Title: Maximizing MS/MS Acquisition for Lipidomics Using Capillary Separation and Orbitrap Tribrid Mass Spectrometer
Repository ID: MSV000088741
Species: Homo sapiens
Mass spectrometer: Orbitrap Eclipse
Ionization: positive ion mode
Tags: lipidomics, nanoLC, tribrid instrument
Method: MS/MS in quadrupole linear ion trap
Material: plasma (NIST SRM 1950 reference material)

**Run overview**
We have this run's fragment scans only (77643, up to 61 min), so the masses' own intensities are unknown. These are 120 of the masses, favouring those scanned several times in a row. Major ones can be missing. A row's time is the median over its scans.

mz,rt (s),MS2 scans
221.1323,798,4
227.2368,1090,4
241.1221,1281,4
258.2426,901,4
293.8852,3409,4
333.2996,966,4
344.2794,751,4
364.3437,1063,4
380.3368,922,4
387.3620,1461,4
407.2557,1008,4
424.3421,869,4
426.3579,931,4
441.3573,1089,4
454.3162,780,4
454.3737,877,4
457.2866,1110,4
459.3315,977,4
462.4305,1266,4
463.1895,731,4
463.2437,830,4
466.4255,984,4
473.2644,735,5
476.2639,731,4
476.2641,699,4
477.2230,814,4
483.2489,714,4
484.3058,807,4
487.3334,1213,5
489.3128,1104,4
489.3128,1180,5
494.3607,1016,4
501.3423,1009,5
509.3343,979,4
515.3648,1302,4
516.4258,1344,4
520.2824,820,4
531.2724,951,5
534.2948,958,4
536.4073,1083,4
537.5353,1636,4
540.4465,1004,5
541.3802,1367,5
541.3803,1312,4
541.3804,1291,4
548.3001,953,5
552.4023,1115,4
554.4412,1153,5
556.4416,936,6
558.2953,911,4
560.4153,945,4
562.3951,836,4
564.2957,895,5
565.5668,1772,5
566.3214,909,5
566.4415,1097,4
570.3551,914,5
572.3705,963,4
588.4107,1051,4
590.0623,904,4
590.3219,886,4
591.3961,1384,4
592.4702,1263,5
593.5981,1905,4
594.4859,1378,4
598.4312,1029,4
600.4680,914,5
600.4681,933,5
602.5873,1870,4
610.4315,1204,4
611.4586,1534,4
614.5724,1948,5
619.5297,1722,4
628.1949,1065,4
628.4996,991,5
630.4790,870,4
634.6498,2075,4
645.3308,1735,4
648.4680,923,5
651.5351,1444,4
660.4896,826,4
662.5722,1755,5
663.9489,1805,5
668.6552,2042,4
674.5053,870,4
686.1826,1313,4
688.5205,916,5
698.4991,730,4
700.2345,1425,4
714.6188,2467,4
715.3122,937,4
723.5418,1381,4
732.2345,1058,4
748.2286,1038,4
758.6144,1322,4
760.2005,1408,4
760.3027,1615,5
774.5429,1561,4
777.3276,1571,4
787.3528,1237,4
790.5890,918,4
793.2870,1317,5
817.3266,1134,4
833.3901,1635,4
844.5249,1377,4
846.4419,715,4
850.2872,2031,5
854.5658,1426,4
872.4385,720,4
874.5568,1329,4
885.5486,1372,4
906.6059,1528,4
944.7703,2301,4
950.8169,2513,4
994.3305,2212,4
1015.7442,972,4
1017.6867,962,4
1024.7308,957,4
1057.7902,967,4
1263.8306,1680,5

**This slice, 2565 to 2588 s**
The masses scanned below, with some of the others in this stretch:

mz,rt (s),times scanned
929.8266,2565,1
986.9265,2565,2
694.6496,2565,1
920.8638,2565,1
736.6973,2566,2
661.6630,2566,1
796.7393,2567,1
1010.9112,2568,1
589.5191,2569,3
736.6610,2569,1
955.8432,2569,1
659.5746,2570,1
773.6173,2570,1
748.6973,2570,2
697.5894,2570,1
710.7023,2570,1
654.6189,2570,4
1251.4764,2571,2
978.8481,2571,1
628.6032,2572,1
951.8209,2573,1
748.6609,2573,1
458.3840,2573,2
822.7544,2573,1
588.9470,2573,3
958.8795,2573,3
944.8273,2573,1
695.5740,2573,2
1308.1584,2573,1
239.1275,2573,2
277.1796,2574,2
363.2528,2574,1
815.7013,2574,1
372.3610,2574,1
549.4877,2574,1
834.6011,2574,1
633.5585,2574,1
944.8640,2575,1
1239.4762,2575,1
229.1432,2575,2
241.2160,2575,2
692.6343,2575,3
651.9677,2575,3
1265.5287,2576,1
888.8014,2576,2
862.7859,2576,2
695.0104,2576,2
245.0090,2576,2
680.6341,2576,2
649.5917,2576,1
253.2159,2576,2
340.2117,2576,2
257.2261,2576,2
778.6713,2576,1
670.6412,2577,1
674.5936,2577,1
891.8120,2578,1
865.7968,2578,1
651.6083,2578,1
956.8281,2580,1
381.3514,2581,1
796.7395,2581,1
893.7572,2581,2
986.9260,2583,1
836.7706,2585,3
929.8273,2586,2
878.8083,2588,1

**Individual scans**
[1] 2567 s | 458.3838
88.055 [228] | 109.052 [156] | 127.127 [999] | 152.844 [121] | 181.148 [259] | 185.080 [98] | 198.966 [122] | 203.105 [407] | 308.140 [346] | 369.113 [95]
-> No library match. No formula scored well.

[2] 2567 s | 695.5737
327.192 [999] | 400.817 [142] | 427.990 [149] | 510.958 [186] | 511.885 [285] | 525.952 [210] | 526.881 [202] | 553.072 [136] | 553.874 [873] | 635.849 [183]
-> Ion formula probably C47H76NaO2+. Another ion of the same compound would help confirm this.

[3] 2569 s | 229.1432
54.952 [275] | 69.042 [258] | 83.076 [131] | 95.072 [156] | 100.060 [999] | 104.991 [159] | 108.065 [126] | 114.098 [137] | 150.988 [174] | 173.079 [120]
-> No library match. No formula scored well. Neutral losses: C4H8 to 173.079.

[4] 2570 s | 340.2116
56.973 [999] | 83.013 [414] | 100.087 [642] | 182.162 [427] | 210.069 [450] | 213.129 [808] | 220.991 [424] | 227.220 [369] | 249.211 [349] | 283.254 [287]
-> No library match. No formula scored well.

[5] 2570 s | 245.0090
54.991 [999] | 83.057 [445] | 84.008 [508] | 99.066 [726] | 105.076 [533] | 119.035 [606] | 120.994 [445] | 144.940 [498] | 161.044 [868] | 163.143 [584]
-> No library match. No formula scored well.

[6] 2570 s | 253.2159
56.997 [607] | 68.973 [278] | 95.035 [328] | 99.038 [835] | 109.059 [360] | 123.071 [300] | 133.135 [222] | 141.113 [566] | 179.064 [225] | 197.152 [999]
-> Ion formula probably C16H29O2+. Some main peaks are unassigned, so the spectrum may be mixed.

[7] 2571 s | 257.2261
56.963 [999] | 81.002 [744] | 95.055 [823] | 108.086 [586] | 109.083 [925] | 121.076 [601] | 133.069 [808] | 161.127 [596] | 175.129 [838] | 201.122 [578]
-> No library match. No formula scored well.

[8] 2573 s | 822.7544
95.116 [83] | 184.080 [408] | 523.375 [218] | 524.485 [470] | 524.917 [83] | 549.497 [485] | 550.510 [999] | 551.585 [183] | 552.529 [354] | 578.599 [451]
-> Ion formula probably C51H100NO6+.

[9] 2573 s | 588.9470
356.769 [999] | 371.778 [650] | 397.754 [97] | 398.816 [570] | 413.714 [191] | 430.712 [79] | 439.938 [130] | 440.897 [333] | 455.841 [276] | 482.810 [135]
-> Likely inorganic or metal-containing ion.

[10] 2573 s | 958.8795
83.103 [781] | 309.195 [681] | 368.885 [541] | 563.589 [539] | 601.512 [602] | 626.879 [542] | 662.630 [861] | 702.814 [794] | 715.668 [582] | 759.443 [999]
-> Ion formula probably C61H116NO6+.

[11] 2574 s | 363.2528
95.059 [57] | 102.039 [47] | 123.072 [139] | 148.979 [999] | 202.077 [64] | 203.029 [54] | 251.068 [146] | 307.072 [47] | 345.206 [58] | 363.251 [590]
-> Ion formula probably C22H35O4+. Some main peaks are unassigned, so the spectrum may be mixed.

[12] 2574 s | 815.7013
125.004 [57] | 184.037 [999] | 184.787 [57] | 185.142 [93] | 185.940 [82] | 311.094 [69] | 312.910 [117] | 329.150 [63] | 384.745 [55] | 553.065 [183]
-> A weak lead: SM 42:1;O2, C47H95N2O6P, [M+H]+.
Annotated peaks:
- 329.150 C16H26O5P+
- 184.037 C4H11NO5P+

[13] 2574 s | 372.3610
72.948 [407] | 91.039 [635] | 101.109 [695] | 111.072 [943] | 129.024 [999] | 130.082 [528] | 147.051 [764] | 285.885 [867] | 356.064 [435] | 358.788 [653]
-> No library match. No formula scored well.

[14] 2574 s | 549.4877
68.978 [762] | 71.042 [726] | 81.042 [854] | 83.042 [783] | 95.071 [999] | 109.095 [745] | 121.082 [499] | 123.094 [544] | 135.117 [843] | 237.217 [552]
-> Ion formula probably C35H65O4+.

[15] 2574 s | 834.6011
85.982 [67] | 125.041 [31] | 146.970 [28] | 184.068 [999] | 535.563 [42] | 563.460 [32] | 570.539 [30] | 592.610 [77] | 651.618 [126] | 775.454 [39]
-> The ion is C48H85NO8P+. This scan alone may not settle the call. Some main peaks are unassigned, so the spectrum may be mixed.

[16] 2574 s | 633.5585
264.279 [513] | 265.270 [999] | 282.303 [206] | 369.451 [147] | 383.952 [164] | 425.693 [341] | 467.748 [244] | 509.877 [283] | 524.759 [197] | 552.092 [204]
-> Ion formula probably C42H74NaO2+. Another ion of the same compound would help confirm this. Some main peaks are unassigned, so the spectrum may be mixed.

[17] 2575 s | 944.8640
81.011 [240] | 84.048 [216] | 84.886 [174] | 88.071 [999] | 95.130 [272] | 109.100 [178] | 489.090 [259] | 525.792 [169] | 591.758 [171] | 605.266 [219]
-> Ion formula probably C60H114NO6+. Some main peaks are unassigned, so the spectrum may be mixed.

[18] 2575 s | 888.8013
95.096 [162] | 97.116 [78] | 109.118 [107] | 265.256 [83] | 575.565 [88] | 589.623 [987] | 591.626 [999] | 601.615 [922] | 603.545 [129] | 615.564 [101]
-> Ion formula probably C56H106NO6+.

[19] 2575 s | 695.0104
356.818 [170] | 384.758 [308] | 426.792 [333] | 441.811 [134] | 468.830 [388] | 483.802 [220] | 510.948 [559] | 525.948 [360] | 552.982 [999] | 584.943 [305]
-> Likely inorganic or metal-containing ion.

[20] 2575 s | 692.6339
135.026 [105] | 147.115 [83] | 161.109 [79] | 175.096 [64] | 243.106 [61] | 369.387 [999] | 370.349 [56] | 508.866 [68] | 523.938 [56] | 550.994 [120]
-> The ion is C47H82NO2+. This scan alone may not settle the call. Some main peaks are unassigned, so the spectrum may be mixed.

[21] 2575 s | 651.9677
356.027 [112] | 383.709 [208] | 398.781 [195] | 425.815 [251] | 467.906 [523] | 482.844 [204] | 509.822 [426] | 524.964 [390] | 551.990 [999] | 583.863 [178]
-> Likely inorganic or metal-containing ion.

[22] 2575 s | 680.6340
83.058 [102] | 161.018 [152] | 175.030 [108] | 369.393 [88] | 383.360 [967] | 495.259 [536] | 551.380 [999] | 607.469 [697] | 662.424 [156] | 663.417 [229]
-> Ion formula probably C46H82NO2+. Some main peaks are unassigned, so the spectrum may be mixed.

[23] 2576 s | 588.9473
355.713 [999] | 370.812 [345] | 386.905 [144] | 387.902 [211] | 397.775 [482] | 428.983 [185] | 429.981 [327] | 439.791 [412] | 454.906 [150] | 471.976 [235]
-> Likely inorganic or metal-containing ion.

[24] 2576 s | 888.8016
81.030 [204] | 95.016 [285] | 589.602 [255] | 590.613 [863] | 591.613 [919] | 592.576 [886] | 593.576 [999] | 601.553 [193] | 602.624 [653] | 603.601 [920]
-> Ion formula probably C56H106NO6+.

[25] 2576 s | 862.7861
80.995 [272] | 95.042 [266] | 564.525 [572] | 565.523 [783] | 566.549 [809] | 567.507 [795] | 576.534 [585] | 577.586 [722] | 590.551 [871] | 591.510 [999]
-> Ion formula probably C54H104NO6+.

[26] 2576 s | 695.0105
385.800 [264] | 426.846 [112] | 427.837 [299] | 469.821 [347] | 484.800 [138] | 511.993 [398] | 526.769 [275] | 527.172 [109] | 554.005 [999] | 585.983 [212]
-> Likely inorganic or metal-containing ion.

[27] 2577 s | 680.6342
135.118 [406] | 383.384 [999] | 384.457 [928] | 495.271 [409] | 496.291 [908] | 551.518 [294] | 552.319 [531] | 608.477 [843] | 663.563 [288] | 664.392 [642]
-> Ion formula probably C46H82NO2+. Some main peaks are unassigned, so the spectrum may be mixed.

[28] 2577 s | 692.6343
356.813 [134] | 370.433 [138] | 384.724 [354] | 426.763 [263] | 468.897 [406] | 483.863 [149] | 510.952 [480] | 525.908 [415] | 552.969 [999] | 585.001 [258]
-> Ion formula probably C47H82NO2+. Some main peaks are unassigned, so the spectrum may be mixed.

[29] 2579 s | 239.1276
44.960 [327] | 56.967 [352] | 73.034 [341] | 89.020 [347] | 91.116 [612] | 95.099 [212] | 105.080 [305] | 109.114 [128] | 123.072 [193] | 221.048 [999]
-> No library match. No formula scored well.

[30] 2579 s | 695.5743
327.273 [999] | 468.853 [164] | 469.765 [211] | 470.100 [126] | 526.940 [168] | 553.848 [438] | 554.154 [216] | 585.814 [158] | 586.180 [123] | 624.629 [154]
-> Ion formula probably C47H76NaO2+. Another ion of the same compound would help confirm this.

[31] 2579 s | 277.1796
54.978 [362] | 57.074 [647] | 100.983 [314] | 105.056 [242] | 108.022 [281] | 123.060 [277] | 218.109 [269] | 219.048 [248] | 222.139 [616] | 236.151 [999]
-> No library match. No formula scored well.

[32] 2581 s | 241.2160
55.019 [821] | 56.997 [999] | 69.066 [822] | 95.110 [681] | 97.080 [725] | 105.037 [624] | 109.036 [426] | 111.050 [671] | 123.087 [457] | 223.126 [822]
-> Ion formula probably C15H29O2+. Some main peaks are unassigned, so the spectrum may be mixed.

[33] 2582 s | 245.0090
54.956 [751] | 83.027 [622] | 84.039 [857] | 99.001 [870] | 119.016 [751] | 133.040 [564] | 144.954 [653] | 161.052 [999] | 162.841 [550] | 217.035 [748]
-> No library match. No formula scored well.

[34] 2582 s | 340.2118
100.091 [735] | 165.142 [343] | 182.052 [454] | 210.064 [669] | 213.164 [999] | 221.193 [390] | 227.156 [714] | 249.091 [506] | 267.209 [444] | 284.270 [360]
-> Ion formula probably C18H30NO5+.

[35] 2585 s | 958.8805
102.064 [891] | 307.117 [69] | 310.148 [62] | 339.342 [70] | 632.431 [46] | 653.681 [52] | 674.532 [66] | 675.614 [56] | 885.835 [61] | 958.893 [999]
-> Ion formula probably C61H116NO6+.

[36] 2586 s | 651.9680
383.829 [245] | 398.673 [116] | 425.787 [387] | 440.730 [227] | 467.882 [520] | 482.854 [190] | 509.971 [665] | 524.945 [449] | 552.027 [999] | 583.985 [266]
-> Likely inorganic or metal-containing ion.

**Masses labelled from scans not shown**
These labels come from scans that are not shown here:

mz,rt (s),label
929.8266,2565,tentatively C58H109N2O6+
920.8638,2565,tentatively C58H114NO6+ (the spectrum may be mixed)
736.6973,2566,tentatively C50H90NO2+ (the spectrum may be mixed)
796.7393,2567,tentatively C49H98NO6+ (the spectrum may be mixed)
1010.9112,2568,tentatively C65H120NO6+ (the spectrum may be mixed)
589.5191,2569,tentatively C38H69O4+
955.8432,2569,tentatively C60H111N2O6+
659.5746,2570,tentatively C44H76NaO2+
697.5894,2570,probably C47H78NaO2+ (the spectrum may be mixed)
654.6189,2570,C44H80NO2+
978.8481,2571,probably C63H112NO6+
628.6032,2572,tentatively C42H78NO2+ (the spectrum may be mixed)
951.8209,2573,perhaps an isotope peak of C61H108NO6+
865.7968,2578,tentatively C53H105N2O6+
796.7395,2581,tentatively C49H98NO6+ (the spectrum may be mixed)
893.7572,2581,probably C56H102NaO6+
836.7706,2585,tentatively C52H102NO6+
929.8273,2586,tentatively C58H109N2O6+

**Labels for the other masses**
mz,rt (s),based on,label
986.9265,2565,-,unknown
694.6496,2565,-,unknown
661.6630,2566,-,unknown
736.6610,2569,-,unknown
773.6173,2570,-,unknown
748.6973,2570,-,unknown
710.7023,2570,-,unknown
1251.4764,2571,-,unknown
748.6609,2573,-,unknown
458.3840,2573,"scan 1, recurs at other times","unknown (perhaps background, or a peak's tail)"
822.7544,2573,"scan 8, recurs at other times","tentatively C51H100NO6+ (perhaps background, or a peak's tail)"
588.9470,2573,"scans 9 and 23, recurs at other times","probably an inorganic or metal-containing ion (perhaps background, or a peak's tail)"
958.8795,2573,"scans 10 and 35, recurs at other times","tentatively C61H116NO6+ (perhaps background, or a peak's tail)"
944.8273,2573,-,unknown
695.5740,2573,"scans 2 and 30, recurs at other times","tentatively C47H76NaO2+ (perhaps background, or a peak's tail)"
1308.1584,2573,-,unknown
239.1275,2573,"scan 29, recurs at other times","unknown (perhaps background, or a peak's tail)"
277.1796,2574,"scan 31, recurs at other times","unknown (perhaps background, or a peak's tail)"
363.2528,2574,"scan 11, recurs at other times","tentatively C22H35O4+ (the spectrum may be mixed) (perhaps background, or a peak's tail)"
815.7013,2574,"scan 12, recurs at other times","tentatively SM 42:1;O2, C47H95N2O6P [M+H]+ (perhaps background, or a peak's tail)"
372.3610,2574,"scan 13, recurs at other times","unknown (perhaps background, or a peak's tail)"
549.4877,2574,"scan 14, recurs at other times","tentatively C35H65O4+ (perhaps background, or a peak's tail)"
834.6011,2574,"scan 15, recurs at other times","probably C48H85NO8P+ (the spectrum may be mixed) (perhaps background, or a peak's tail)"
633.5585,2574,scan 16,tentatively C42H74NaO2+ (the spectrum may be mixed)
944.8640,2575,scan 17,tentatively C60H114NO6+ (the spectrum may be mixed)
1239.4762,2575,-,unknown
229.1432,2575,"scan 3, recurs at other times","unknown (perhaps background, or a peak's tail)"
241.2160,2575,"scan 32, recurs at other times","tentatively C15H29O2+ (the spectrum may be mixed) (perhaps background, or a peak's tail)"
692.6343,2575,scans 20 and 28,probably C47H82NO2+ (the spectrum may be mixed)
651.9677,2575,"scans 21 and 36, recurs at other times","probably an inorganic or metal-containing ion (perhaps background, or a peak's tail)"
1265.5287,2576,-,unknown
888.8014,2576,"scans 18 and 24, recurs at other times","tentatively C56H106NO6+ (perhaps background, or a peak's tail)"
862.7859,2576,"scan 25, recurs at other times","tentatively C54H104NO6+ (perhaps background, or a peak's tail)"
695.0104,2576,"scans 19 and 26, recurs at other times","probably an inorganic or metal-containing ion (perhaps background, or a peak's tail)"
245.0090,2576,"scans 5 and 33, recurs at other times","unknown (perhaps background, or a peak's tail)"
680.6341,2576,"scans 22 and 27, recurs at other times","tentatively C46H82NO2+ (the spectrum may be mixed) (perhaps background, or a peak's tail)"
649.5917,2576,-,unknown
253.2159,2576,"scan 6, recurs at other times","tentatively C16H29O2+ (the spectrum may be mixed) (perhaps background, or a peak's tail)"
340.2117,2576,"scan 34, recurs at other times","tentatively C18H30NO5+ (perhaps background, or a peak's tail)"
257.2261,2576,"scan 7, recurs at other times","unknown (perhaps background, or a peak's tail)"
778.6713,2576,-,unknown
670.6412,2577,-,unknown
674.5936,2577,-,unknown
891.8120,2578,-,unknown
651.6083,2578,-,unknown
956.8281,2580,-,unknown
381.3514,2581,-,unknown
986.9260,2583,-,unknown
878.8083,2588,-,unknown